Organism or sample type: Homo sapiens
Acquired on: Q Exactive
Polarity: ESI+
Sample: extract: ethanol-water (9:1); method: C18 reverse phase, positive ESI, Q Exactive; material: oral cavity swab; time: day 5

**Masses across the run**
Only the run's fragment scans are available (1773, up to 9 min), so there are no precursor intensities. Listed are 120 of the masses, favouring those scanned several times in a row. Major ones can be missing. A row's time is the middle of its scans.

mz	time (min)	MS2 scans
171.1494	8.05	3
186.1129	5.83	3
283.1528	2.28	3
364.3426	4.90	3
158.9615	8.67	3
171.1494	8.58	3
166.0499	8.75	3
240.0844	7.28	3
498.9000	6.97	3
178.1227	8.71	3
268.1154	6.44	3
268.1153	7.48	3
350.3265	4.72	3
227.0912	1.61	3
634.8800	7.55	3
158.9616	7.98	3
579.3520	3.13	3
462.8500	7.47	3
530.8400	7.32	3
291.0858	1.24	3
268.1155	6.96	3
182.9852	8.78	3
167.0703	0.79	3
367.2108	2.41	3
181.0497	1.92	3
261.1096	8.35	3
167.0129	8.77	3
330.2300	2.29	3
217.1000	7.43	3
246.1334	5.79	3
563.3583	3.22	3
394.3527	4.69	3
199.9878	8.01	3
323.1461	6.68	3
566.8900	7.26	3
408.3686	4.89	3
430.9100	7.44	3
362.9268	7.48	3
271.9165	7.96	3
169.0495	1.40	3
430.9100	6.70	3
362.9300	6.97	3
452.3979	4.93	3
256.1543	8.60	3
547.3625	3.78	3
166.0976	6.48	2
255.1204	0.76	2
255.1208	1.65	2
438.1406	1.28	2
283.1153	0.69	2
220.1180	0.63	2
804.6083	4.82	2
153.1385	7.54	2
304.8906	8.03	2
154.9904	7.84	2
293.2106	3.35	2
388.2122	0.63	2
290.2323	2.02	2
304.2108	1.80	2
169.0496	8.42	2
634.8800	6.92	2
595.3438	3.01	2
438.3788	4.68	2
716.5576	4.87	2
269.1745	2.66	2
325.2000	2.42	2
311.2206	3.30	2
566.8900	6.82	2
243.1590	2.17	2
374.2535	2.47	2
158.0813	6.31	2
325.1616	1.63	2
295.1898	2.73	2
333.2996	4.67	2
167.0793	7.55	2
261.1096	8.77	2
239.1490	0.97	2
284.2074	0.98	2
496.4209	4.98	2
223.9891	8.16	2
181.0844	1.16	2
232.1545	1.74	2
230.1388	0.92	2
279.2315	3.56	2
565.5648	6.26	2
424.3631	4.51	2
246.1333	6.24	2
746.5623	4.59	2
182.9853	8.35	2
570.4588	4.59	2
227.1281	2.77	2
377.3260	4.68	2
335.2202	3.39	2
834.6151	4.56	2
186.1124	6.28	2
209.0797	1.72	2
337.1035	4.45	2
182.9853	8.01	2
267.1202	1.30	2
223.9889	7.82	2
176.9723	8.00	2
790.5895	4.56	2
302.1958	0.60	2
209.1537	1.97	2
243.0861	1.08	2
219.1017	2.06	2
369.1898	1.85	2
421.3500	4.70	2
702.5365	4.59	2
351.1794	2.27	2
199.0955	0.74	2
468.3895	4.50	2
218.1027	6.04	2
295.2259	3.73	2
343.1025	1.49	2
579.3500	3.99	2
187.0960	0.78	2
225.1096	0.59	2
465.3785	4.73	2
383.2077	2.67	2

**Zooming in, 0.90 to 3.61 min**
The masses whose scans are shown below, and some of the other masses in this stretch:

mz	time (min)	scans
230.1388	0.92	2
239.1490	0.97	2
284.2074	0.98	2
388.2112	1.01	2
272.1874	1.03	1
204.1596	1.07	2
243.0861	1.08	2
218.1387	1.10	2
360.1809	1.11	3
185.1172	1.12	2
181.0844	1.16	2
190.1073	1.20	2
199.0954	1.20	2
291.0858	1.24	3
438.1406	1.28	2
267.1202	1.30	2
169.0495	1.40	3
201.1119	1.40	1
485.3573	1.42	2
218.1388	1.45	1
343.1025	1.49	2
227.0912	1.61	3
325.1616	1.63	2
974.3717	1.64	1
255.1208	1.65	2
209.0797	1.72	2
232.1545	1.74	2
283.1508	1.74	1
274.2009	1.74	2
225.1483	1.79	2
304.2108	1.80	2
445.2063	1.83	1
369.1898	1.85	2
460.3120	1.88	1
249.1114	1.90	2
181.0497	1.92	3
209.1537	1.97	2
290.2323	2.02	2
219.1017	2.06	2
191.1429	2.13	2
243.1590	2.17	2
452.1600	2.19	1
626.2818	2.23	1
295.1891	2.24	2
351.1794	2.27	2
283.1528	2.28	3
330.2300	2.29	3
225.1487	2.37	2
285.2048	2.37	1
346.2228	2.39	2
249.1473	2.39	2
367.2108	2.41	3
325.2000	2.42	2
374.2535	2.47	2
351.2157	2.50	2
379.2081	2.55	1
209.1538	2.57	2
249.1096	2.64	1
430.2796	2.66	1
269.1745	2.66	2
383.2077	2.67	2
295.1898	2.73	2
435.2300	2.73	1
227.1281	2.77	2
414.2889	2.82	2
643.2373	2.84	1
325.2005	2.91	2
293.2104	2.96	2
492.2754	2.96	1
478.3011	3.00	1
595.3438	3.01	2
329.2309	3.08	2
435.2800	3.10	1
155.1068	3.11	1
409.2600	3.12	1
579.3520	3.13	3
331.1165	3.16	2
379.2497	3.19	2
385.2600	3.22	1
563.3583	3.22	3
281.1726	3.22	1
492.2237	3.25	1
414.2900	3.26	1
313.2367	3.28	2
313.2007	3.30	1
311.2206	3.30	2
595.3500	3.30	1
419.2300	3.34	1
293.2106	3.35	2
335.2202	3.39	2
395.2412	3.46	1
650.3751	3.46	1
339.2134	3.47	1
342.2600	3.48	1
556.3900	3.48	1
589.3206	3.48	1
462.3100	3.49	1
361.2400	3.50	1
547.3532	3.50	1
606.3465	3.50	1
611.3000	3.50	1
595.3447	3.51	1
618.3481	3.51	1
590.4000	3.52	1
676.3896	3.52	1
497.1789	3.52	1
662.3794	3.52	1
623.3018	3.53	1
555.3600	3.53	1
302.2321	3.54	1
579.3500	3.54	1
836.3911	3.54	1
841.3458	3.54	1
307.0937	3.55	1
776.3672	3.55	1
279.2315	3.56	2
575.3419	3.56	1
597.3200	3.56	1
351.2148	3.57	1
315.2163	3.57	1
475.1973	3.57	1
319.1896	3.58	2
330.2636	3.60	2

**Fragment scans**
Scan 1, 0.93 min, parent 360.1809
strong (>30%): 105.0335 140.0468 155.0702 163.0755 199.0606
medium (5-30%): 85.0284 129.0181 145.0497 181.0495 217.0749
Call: Best ion formula, uncertain: C20H26NO5+. (p = 0.81).
Peak formulas, by exact mass:
- 217.0749 = C12H11NO3+•
- 199.0606 = C9H11O5+
- 181.0495 = C9H9O4+
- 163.0755 = C10H11O2+
- 155.0702 = C8H11O3+
- 145.0497 = C6H9O4+
- 140.0468 = C7H8O3+•
- 129.0181 = C5H5O4+
- 105.0335 = C7H5O+
- 85.0284 = C4H5O2+
Possible structures for C20H22O5 [M+NH4]+ (probability):
- Di(propylene glycol) dibenzoate, CC(COCC(C)OC(=O)c1ccccc1)OC(=O)c1ccccc1 (0.31)
- 2-(2-benzoyloxypropoxy)propyl benzoate, CC(COC(=O)c1ccccc1)OCC(C)OC(=O)c1ccccc1 (0.10)
- 3-(3-benzoyloxypropoxy)propyl benzoate, O=C(OCCCOCCCOC(=O)c1ccccc1)c1ccccc1 (0.09)
- 2-(1-benzoyloxypropan-2-yloxy)propyl benzoate, CC(COC(=O)c1ccccc1)OC(C)COC(=O)c1ccccc1 (0.04)
- none of these (0.46)

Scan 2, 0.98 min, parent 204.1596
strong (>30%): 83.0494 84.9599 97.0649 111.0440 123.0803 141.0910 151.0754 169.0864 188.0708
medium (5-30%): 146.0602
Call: C10H22NO3+; most likely C10H18O3 as [M+NH4]+. No structure assigned. Much of the strong signal is not assigned to this ion.

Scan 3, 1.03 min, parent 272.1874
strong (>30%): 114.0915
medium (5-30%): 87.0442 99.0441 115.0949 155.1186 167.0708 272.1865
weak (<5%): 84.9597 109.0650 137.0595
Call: Best ion formula, uncertain: C14H26NO4+. A better scan would help confirm this. (p = 0.78).
Peak formulas, by exact mass:
- 272.1865 = C14H26NO4+ (precursor)
- 114.0915 = C6H12NO+
- 99.0441 = C5H7O2+
- 87.0442 = C4H7O2+

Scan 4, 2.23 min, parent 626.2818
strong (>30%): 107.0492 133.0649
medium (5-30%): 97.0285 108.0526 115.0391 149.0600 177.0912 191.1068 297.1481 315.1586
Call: C30H44NO13+; most likely C30H40O13 as [M+NH4]+. No structure assigned. (p = 1.00). Likely class: Diarylheptanoids.
Peak formulas, by exact mass:
- 315.1586 = C19H23O4+
- 297.1481 = C19H21O3+
- 191.1068 = C12H15O2+
- 177.0912 = C11H13O2+
- 149.0600 = C9H9O2+
- 133.0649 = C9H9O+
- 115.0391 = C5H7O3+
- 107.0492 = C7H7O+
- 97.0285 = C5H5O2+
Possible structures for C30H40O13 [M+NH4]+ (probability):
- O=C(CCc1ccc(O)cc1)CC(CCc1ccc(O)cc1)OC1OC(CO)C(O)C(O)C1OC1OCC(O)(CO)C1O (0.05)
- O=C(CCc1ccc(O)cc1)CC(CCc1ccc(O)cc1)OC1OC(COC2OC(CO)C(O)C2O)C(O)C(O)C1O (0.04)
- O=C(CCc1ccc(O)cc1)CC(CCc1ccc(O)cc1)OC1OC(COC2OCC(O)(CO)C2O)C(O)C(O)C1O (0.04)
- O=C(CCc1ccc(O)cc1)CC(CCc1ccc(O)cc1)OC1OCC(O)C(OC2OC(CO)C(O)C(O)C2O)C1O (0.03)
- none of these (0.84)

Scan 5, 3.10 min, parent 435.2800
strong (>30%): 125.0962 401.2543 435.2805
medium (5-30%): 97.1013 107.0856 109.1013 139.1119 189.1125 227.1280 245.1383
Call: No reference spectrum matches. No confident formula. Small ions: 109.1013 C8H13+, 107.0856 C8H11+, 97.1013 C7H13+.

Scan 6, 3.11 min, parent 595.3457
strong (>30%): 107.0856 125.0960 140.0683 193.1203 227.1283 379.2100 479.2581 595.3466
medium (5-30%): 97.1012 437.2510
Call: C30H52NaO10+; most likely C30H52O10 as [M+Na]+. No structure assigned. A better scan would help confirm this. (p = 0.71).
Peak formulas, by exact mass:
- 595.3466 = C30H52NaO10+ (precursor)
- 227.1283 = C12H19O4+
- 193.1203 = C10H18NaO2+
- 125.0960 = C8H13O+
- 107.0856 = C8H11+
- 97.1012 = C7H13+

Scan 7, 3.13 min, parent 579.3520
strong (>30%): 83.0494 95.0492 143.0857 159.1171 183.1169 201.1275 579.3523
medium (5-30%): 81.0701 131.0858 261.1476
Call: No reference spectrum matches. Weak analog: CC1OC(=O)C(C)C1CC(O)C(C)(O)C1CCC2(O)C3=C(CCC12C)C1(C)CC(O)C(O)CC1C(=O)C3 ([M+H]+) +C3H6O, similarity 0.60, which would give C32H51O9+. Formula candidates: C32H51O9+ 0.50. Small ions: 159.1171 C12H15+, 143.0857 C11H11+, 131.0858 C10H11+, 81.0701 C6H9+.

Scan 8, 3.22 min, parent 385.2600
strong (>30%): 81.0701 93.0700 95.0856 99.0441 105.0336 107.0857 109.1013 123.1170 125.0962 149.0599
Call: Best ion formula, uncertain: C21H37O6+. (p = 0.81).
Peak formulas, by exact mass:
- 149.0599 = C9H9O2+
- 125.0962 = C8H13O+
- 123.1170 = C9H15+
- 109.1013 = C8H13+
- 107.0857 = C8H11+
- 105.0336 = C7H5O+
- 99.0441 = C5H7O2+
- 95.0856 = C7H11+
- 93.0700 = C7H9+
- 81.0701 = C6H9+

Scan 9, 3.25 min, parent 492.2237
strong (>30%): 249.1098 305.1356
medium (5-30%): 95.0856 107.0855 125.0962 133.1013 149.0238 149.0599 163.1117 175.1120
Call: Best ion formula, uncertain: C25H34NO9+. A better scan would help confirm this.

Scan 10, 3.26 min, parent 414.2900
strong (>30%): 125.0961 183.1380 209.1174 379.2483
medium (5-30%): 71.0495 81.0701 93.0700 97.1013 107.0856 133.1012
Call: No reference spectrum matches. No confident formula. Small ions: 133.1012 C10H13+, 107.0856 C8H11+, 97.1013 C7H13+, 93.0700 C7H9+, 81.0701 C6H9+.

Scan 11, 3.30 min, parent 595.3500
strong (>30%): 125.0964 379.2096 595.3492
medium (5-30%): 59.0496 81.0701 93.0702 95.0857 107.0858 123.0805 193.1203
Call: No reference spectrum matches. No confident formula. Small ions: 107.0858 C8H11+, 95.0857 C7H11+, 93.0702 C7H9+, 81.0701 C6H9+, 59.0496 C3H7O+.

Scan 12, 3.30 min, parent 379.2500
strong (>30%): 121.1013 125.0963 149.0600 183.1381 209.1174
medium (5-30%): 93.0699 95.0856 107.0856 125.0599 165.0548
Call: C22H35O5+; most likely C22H34O5 as [M+H]+. No structure assigned. (p = 0.82).
Peak formulas, by exact mass:
- 209.1174 = C12H17O3+
- 183.1381 = C11H19O2+
- 165.0548 = C9H9O3+
- 149.0600 = C9H9O2+
- 125.0963 = C8H13O+
- 125.0599 = C7H9O2+
- 121.1013 = C9H13+
- 107.0856 = C8H11+
- 95.0856 = C7H11+
- 93.0699 = C7H9+

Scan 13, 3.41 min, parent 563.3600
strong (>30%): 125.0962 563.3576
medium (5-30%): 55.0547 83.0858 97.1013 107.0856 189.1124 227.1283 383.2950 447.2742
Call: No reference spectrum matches. Formula candidates: C32H51O8+ 0.24. Mass differences fit C6H12O6 to 383.2950. Small ions: 107.0856 C8H11+, 97.1013 C7H13+, 83.0858 C6H11+, 55.0547 C4H7+.

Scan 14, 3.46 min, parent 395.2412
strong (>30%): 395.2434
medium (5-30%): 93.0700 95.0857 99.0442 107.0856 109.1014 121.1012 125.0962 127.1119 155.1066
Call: Best ion formula, uncertain: C22H35O6+. (p = 0.67).
Peak formulas, by exact mass:
- 395.2434 = C22H35O6+ (precursor)
- 155.1066 = C9H15O2+
- 127.1119 = C8H15O+
- 125.0962 = C8H13O+
- 121.1012 = C9H13+
- 109.1014 = C8H13+
- 107.0856 = C8H11+
- 99.0442 = C5H7O2+
- 95.0857 = C7H11+
- 93.0700 = C7H9+
Possible structures for C22H34O6 [M+H]+ (probability):
- CC1(C)OC2(CCC(C)(C3CCC(C4(C)CCC(=O)O4)O3)O2)C2(C)CCC1O2 (0.23)
- none of these (0.77)

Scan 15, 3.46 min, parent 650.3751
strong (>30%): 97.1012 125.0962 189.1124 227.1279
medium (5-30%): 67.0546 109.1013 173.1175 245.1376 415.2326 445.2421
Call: Best ion formula, uncertain: C31H56NO13+.
Peak formulas, by exact mass:
- 445.2421 = C22H37O9+
- 415.2326 = C21H35O8+
- 245.1376 = C12H21O5+
- 227.1279 = C12H19O4+
- 189.1124 = C9H17O4+
- 173.1175 = C9H17O3+
- 125.0962 = C8H13O+
- 109.1013 = C8H13+
- 97.1012 = C7H13+
- 67.0546 = C5H7+

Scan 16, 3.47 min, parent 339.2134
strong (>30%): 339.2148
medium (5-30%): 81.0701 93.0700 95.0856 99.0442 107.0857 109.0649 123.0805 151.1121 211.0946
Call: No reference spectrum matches. No confident formula. Small ions: 107.0857 C8H11+, 95.0856 C7H11+, 93.0700 C7H9+, 81.0701 C6H9+.

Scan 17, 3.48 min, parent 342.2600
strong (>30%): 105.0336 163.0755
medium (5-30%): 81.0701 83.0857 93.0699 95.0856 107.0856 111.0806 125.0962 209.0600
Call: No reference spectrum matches. No confident formula. Small ions: 107.0856 C8H11+, 95.0856 C7H11+, 93.0699 C7H9+, 83.0857 C6H11+, 81.0701 C6H9+.

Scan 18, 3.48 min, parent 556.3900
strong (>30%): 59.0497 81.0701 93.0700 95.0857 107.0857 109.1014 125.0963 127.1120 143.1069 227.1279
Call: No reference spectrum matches. No confident formula. Small ions: 109.1014 C8H13+, 107.0857 C8H11+, 95.0857 C7H11+, 93.0700 C7H9+, 81.0701 C6H9+, 59.0497 C3H7O+.

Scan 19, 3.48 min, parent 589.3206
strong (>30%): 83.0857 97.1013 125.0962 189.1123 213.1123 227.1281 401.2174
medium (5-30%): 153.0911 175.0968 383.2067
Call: Best ion formula, uncertain: C29H49O12+.
Peak formulas, by exact mass:
- 401.2174 = C20H33O8+
- 383.2067 = C20H31O7+
- 227.1281 = C12H19O4+
- 213.1123 = C11H17O4+
- 189.1123 = C9H17O4+
- 175.0968 = C8H15O4+
- 153.0911 = C9H13O2+
- 125.0962 = C8H13O+
- 97.1013 = C7H13+
- 83.0857 = C6H11+

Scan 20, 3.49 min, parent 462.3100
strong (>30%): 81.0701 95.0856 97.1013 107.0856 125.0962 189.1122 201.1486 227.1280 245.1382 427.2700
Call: C23H44NO8+; most likely C23H40O8 as [M+NH4]+. No structure assigned. (p = 0.76).
Peak formulas, by exact mass:
- 427.2700 = C23H39O7+ loss of H2O + NH3
- 245.1382 = C12H21O5+
- 227.1280 = C12H19O4+
- 201.1486 = C11H21O3+
- 189.1122 = C9H17O4+
- 125.0962 = C8H13O+
- 107.0856 = C8H11+
- 97.1013 = C7H13+
- 95.0856 = C7H11+
- 81.0701 = C6H9+

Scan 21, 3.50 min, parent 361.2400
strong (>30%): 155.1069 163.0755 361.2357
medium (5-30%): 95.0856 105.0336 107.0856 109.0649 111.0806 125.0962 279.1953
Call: Best ion formula, uncertain: C22H33O4+. Another ion of the same compound would help confirm this. (p = 0.54).
Peak formulas, by exact mass:
- 361.2357 = C22H33O4+ (precursor)
- 279.1953 = C17H27O3+ loss of C5H6O
- 163.0755 = C10H11O2+
- 155.1069 = C9H15O2+
- 125.0962 = C8H13O+
- 111.0806 = C7H11O+
- 109.0649 = C7H9O+
- 107.0856 = C8H11+
- 105.0336 = C7H5O+
- 95.0856 = C7H11+

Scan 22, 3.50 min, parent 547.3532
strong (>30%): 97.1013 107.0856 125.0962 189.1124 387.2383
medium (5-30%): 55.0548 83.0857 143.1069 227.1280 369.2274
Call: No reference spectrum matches. No confident formula. Small ions: 107.0856 C8H11+, 97.1013 C7H13+, 83.0857 C6H11+, 55.0548 C4H7+.

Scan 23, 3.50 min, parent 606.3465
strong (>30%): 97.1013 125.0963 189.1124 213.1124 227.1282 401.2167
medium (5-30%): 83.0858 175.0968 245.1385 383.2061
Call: Best ion formula, uncertain: C29H52NO12+.
Peak formulas, by exact mass:
- 401.2167 = C20H33O8+
- 383.2061 = C20H31O7+
- 245.1385 = C12H21O5+
- 227.1282 = C12H19O4+
- 213.1124 = C11H17O4+
- 189.1124 = C9H17O4+
- 175.0968 = C8H15O4+
- 125.0963 = C8H13O+
- 97.1013 = C7H13+
- 83.0858 = C6H11+

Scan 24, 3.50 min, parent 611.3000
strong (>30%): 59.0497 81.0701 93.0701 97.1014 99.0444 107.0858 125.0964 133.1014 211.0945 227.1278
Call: Best ion formula, uncertain: C29H48NaO12+.
Peak formulas, by exact mass:
- 227.1278 = C12H19O4+
- 211.0945 = C9H16NaO4+
- 133.1014 = C10H13+
- 125.0964 = C8H13O+
- 107.0858 = C8H11+
- 99.0444 = C5H7O2+
- 97.1014 = C7H13+
- 93.0701 = C7H9+
- 81.0701 = C6H9+
- 59.0497 = C3H7O+

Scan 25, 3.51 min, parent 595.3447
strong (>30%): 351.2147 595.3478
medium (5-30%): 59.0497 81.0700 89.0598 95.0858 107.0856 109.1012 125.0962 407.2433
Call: Best ion formula, uncertain: C32H51O10+. A better scan would help confirm this. (p = 0.57).
Peak formulas, by exact mass:
- 595.3478 = C32H51O10+ (precursor)
- 407.2433 = C23H35O6+
- 351.2147 = C20H31O5+
- 125.0962 = C8H13O+
- 109.1012 = C8H13+
- 107.0856 = C8H11+
- 95.0858 = C7H11+
- 89.0598 = C4H9O2+
- 81.0700 = C6H9+
- 59.0497 = C3H7O+

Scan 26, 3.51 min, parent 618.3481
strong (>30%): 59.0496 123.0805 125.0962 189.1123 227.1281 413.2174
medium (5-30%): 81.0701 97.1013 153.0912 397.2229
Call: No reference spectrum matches. Formula candidates: C30H52NO12+ 0.32. Small ions: 97.1013 C7H13+, 81.0701 C6H9+, 59.0496 C3H7O+.

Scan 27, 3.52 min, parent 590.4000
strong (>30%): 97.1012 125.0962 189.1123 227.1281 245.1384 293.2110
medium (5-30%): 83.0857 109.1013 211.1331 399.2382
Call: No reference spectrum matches. No confident formula. Small ions: 109.1013 C8H13+, 97.1012 C7H13+, 83.0857 C6H11+.

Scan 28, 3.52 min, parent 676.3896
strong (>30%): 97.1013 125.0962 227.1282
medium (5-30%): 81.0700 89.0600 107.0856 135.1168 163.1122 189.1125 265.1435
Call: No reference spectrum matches. Formula candidates: C33H58NO13+ 0.34. Small ions: 135.1168 C10H15+, 107.0856 C8H11+, 97.1013 C7H13+, 89.0600 C4H9O2+, 81.0700 C6H9+. Possible markers: 89.0600 (polyethylene glycol unit).

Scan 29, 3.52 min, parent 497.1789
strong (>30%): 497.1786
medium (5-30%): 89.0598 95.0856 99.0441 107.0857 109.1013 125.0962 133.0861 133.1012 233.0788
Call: C25H30NaO9+; most likely C25H30O9 as [M+Na]+. No structure assigned. A better scan would help confirm this. (p = 0.81).
Peak formulas, by exact mass:
- 497.1786 = C25H30NaO9+ (precursor)
- 233.0788 = C11H14NaO4+
- 133.1012 = C10H13+
- 133.0861 = C6H13O3+
- 125.0962 = C8H13O+
- 109.1013 = C8H13+
- 107.0857 = C8H11+
- 99.0441 = C5H7O2+
- 95.0856 = C7H11+
- 89.0598 = C4H9O2+

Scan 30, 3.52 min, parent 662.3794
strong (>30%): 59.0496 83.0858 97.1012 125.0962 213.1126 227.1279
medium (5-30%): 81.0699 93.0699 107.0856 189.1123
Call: Best ion formula, uncertain: C32H56NO13+. A better scan would help confirm this. (p = 0.66).
Peak formulas, by exact mass:
- 227.1279 = C12H19O4+
- 213.1126 = C11H17O4+
- 189.1123 = C9H17O4+
- 125.0962 = C8H13O+
- 107.0856 = C8H11+
- 97.1012 = C7H13+
- 93.0699 = C7H9+
- 83.0858 = C6H11+
- 81.0699 = C6H9+
- 59.0496 = C3H7O+

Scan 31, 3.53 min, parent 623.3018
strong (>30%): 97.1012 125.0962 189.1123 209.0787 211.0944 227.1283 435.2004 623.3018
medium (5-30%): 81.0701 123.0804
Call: Best ion formula, uncertain: C30H48NaO12+. (p = 0.58).
Peak formulas, by exact mass:
- 623.3018 = C30H48NaO12+ (precursor)
- 227.1283 = C12H19O4+
- 211.0944 = C9H16NaO4+
- 209.0787 = C9H14NaO4+
- 189.1123 = C9H17O4+
- 125.0962 = C8H13O+
- 97.1012 = C7H13+
- 81.0701 = C6H9+

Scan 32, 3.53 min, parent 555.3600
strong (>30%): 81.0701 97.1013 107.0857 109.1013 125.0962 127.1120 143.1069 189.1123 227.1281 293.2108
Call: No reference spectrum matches. Formula candidates: C34H52O4P+ 0.15. Small ions: 109.1013 C8H13+, 107.0857 C8H11+, 97.1013 C7H13+, 81.0701 C6H9+.

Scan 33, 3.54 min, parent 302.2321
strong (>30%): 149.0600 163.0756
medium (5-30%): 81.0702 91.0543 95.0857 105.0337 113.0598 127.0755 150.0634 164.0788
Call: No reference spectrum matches. Formula candidates: C16H32NO4+ 0.51. Under C16H32NO4+: fragments: 163.0756 C10H11O2+, 149.0600 C9H9O2+, 127.0755 C7H11O2+, 113.0598 C6H9O2+, 105.0337 C7H5O+, 95.0857 C7H11+, 91.0543 C7H7+, 81.0702 C6H9+.

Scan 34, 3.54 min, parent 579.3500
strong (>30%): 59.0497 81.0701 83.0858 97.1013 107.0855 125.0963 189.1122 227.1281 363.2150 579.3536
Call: Best ion formula, uncertain: C32H51O9+. A better scan would help confirm this. (p = 0.73).
Peak formulas, by exact mass:
- 579.3536 = C32H51O9+ (precursor)
- 363.2150 = C21H31O5+
- 227.1281 = C12H19O4+
- 189.1122 = C9H17O4+
- 125.0963 = C8H13O+
- 107.0855 = C8H11+
- 97.1013 = C7H13+
- 83.0858 = C6H11+
- 81.0701 = C6H9+
- 59.0497 = C3H7O+

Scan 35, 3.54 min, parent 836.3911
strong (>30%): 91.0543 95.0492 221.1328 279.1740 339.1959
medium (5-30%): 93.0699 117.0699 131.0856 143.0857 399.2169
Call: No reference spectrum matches. No confident formula. Small ions: 143.0857 C11H11+, 131.0856 C10H11+, 117.0699 C9H9+, 93.0699 C7H9+, 91.0543 C7H7+. Possible markers: 91.0543 (benzyl or tropylium).

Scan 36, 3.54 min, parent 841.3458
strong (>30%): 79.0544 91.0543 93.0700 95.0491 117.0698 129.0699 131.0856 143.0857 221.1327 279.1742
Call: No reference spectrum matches. No confident formula. Small ions: 143.0857 C11H11+, 131.0856 C10H11+, 129.0699 C10H9+, 117.0698 C9H9+, 93.0700 C7H9+, 91.0543 C7H7+, 79.0544 C6H7+. Possible markers: 91.0543 (benzyl or tropylium).

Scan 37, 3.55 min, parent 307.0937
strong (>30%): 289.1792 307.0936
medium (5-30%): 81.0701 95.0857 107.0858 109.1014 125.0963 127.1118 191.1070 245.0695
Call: C17H16NaO4+; most likely C17H16O4 as [M+Na]+. No structure assigned. A better scan would help confirm this. (p = 0.70).
Peak formulas, by exact mass:
- 307.0936 = C17H16NaO4+ (precursor)
- 107.0858 = C8H11+
- 95.0857 = C7H11+
- 81.0701 = C6H9+

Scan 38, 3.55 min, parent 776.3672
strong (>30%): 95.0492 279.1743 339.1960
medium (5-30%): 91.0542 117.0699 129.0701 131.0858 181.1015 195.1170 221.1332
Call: C36H58NO17+; most likely C36H54O17 as [M+NH4]+. No structure assigned. (p = 0.85).
Peak formulas, by exact mass:
- 339.1960 = C22H27O3+
- 279.1743 = C20H23O+
- 221.1332 = C17H17+
- 195.1170 = C15H15+
- 181.1015 = C14H13+
- 131.0858 = C10H11+
- 129.0701 = C10H9+
- 117.0699 = C9H9+
- 95.0492 = C6H7O+
- 91.0542 = C7H7+

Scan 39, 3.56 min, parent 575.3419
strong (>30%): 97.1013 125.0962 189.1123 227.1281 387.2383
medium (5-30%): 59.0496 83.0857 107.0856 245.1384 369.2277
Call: Best ion formula, uncertain: C29H51O11+.
Peak formulas, by exact mass:
- 387.2383 = C20H35O7+
- 369.2277 = C20H33O6+
- 245.1384 = C12H21O5+
- 227.1281 = C12H19O4+
- 189.1123 = C9H17O4+
- 125.0962 = C8H13O+
- 107.0856 = C8H11+
- 97.1013 = C7H13+
- 83.0857 = C6H11+
- 59.0496 = C3H7O+

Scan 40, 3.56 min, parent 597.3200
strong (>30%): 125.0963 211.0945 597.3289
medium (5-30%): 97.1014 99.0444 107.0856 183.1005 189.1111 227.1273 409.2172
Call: Best ion formula, uncertain: C29H50NaO11+.
Peak formulas, by exact mass:
- 597.3289 = C29H50NaO11+ (precursor)
- 409.2172 = C20H34NaO7+
- 227.1273 = C12H19O4+
- 211.0945 = C9H16NaO4+
- 189.1111 = C9H17O4+
- 125.0963 = C8H13O+
- 107.0856 = C8H11+
- 99.0444 = C5H7O2+
- 97.1014 = C7H13+

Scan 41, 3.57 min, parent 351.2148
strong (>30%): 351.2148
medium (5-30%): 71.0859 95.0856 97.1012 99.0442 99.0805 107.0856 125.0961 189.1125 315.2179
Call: C18H32NaO5+; most likely C18H32O5 as [M+Na]+. No structure assigned. A better scan would help confirm this. (p = 0.75).
Peak formulas, by exact mass:
- 351.2148 = C18H32NaO5+ (precursor)
- 315.2179 = C17H31O5+ loss of CHNa
- 189.1125 = C9H17O4+
- 125.0961 = C8H13O+
- 107.0856 = C8H11+
- 99.0805 = C6H11O+
- 99.0442 = C5H7O2+
- 97.1012 = C7H13+
- 95.0856 = C7H11+
- 71.0859 = C5H11+

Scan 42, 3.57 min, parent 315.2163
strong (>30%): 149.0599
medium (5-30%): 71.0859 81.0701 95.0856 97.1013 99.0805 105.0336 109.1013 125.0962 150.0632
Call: C17H31O5+; most likely C17H30O5 as [M+H]+. No structure assigned. (p = 0.79).
Peak formulas, by exact mass:
- 149.0599 = C9H9O2+
- 125.0962 = C8H13O+
- 109.1013 = C8H13+
- 105.0336 = C7H5O+
- 99.0805 = C6H11O+
- 97.1013 = C7H13+
- 95.0856 = C7H11+
- 81.0701 = C6H9+
- 71.0859 = C5H11+

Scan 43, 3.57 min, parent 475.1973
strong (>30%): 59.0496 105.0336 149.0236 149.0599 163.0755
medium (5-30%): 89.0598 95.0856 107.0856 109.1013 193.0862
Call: Appears at about the same time as scan 29, and together they fit one molecule, C25H30O9, as [M+Na]+ there and [M+H]+ here. [M+H]+ of C25H30O9; a weak lead is O=C(OCCOCCOCCOCCOCCOC(=O)c1ccccc1)C(=O)c1ccccc1 or something close to it. (p = 0.50).
Peak formulas, by exact mass:
- 193.0862 = C11H13O3+
- 163.0755 = C10H11O2+
- 149.0599 = C9H9O2+
- 149.0236 = C8H5O3+
- 109.1013 = C8H13+
- 107.0856 = C8H11+
- 105.0336 = C7H5O+
- 95.0856 = C7H11+
- 89.0598 = C4H9O2+
- 59.0496 = C3H7O+
Possible structures for C25H30O9 [M+H]+ (probability):
- O=C(OCCOCCOCCOCCOCCOC(=O)c1ccccc1)C(=O)c1ccccc1 (0.16)
- none of these (0.84)

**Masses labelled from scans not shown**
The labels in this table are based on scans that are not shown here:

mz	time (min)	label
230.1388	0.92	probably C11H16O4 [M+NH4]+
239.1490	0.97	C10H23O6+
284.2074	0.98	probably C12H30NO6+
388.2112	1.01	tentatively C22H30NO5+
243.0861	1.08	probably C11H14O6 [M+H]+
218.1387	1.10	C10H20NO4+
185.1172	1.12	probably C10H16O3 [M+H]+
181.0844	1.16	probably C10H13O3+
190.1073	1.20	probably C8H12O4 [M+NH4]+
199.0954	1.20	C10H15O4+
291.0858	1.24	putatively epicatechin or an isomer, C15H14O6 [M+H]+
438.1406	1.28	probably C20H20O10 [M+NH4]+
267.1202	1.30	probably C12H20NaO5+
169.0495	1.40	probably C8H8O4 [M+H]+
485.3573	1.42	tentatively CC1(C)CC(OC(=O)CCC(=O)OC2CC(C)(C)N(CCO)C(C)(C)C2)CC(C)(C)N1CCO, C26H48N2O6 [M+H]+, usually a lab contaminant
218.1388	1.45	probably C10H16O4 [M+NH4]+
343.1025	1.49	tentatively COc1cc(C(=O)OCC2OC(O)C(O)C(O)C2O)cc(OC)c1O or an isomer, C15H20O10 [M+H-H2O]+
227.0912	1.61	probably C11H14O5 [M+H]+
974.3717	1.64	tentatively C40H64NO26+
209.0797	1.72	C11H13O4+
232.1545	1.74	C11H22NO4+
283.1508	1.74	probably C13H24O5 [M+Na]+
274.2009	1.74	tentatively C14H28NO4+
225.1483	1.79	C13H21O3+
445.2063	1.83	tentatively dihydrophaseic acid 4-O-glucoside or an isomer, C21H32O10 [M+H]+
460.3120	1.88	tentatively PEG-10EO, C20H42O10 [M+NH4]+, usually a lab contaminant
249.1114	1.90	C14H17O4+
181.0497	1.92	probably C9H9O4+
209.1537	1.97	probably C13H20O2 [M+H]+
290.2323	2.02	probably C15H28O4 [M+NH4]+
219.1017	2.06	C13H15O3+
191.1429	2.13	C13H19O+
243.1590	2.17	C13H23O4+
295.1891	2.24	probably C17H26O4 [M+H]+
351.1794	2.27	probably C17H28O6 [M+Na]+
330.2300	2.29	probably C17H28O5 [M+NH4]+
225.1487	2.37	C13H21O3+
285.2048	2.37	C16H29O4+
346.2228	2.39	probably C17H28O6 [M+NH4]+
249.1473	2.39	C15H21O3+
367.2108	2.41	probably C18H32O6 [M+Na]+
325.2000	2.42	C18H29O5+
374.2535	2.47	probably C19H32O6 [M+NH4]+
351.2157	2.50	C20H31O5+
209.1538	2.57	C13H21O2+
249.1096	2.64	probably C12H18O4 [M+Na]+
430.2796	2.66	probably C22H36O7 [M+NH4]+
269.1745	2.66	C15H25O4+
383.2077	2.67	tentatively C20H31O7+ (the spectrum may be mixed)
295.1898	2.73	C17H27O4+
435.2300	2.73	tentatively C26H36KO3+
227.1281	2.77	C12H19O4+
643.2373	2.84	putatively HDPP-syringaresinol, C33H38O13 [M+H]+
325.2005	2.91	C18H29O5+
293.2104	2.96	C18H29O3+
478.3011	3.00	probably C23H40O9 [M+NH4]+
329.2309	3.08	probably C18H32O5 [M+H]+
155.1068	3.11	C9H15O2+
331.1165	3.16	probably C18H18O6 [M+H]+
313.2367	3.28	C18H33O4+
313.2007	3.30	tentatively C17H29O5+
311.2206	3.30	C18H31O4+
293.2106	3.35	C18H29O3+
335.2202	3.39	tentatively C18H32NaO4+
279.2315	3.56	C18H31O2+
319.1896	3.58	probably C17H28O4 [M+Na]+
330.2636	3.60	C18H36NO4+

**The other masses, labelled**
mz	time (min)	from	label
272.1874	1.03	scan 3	tentatively C14H26NO4+
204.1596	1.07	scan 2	probably C10H18O3 [M+NH4]+ (the spectrum may be mixed)
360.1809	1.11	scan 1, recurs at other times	tentatively C20H26NO5+ (perhaps background, or a peak's tail)
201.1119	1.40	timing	probably [M+H]+ of the molecule that gives 218.1388 (C10H16O4)
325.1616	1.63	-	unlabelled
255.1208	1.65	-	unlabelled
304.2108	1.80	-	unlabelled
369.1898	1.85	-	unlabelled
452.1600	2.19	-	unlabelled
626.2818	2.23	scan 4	probably C30H40O13 [M+NH4]+
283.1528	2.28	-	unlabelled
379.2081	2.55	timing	probably [M+Na]+ of the molecule that gives 374.2535 (C19H32O6)
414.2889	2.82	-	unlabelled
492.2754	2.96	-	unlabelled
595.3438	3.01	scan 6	probably C30H52O10 [M+Na]+
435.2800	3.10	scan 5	unlabelled
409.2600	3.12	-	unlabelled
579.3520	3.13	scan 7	unlabelled
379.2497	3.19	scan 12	probably C22H34O5 [M+H]+
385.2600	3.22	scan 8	tentatively C21H37O6+
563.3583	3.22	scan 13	unlabelled
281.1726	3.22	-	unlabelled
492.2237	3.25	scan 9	tentatively C25H34NO9+
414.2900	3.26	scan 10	unlabelled
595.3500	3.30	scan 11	unlabelled
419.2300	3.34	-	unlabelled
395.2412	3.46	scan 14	tentatively C22H35O6+
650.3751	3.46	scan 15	tentatively C31H56NO13+
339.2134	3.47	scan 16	unlabelled
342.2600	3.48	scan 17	unlabelled
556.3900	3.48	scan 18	unlabelled
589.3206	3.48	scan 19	tentatively C29H49O12+
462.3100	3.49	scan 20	probably C23H40O8 [M+NH4]+
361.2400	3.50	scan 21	tentatively C22H33O4+
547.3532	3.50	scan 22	unlabelled
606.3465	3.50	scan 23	tentatively C29H52NO12+
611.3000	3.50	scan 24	tentatively C29H48NaO12+
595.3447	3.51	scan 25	tentatively C32H51O10+
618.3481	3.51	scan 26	unlabelled
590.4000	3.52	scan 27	unlabelled
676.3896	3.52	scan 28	unlabelled
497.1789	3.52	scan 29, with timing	probably [M+Na]+ of the molecule that gives 475.1973 (C25H30O9), usually a lab contaminant
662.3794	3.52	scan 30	tentatively C32H56NO13+
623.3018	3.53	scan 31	tentatively C30H48NaO12+
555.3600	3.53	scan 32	unlabelled
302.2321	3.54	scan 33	unlabelled
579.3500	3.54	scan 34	tentatively C32H51O9+
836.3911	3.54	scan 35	unlabelled
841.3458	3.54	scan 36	unlabelled
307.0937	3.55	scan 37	probably C17H16O4 [M+Na]+
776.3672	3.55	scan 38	probably C36H54O17 [M+NH4]+
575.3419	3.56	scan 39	tentatively C29H51O11+
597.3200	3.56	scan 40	tentatively C29H50NaO11+
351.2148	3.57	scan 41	probably C18H32O5 [M+Na]+
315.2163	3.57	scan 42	probably C17H30O5 [M+H]+
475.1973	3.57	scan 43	tentatively O=C(OCCOCCOCCOCCOCCOC(=O)c1ccccc1)C(=O)c1ccccc1 or an isomer, C25H30O9 [M+H]+, usually a lab contaminant

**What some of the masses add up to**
- At 1.45 min, 2 masses probably come from one molecule, C10H16O4: 218.1388 [M+NH4]+ and 201.1119 [M+H]+.
- At 2.47 min, 2 masses probably come from one molecule, C19H32O6: 374.2535 [M+NH4]+ and 379.2081 [M+Na]+.
- At 3.57 min, 2 masses probably come from one molecule, tentatively O=C(OCCOCCOCCOCCOCCOC(=O)c1ccccc1)C(=O)c1ccccc1 or an isomer (C25H30O9), usually a lab contaminant: 475.1973 [M+H]+ and 497.1789 [M+Na]+.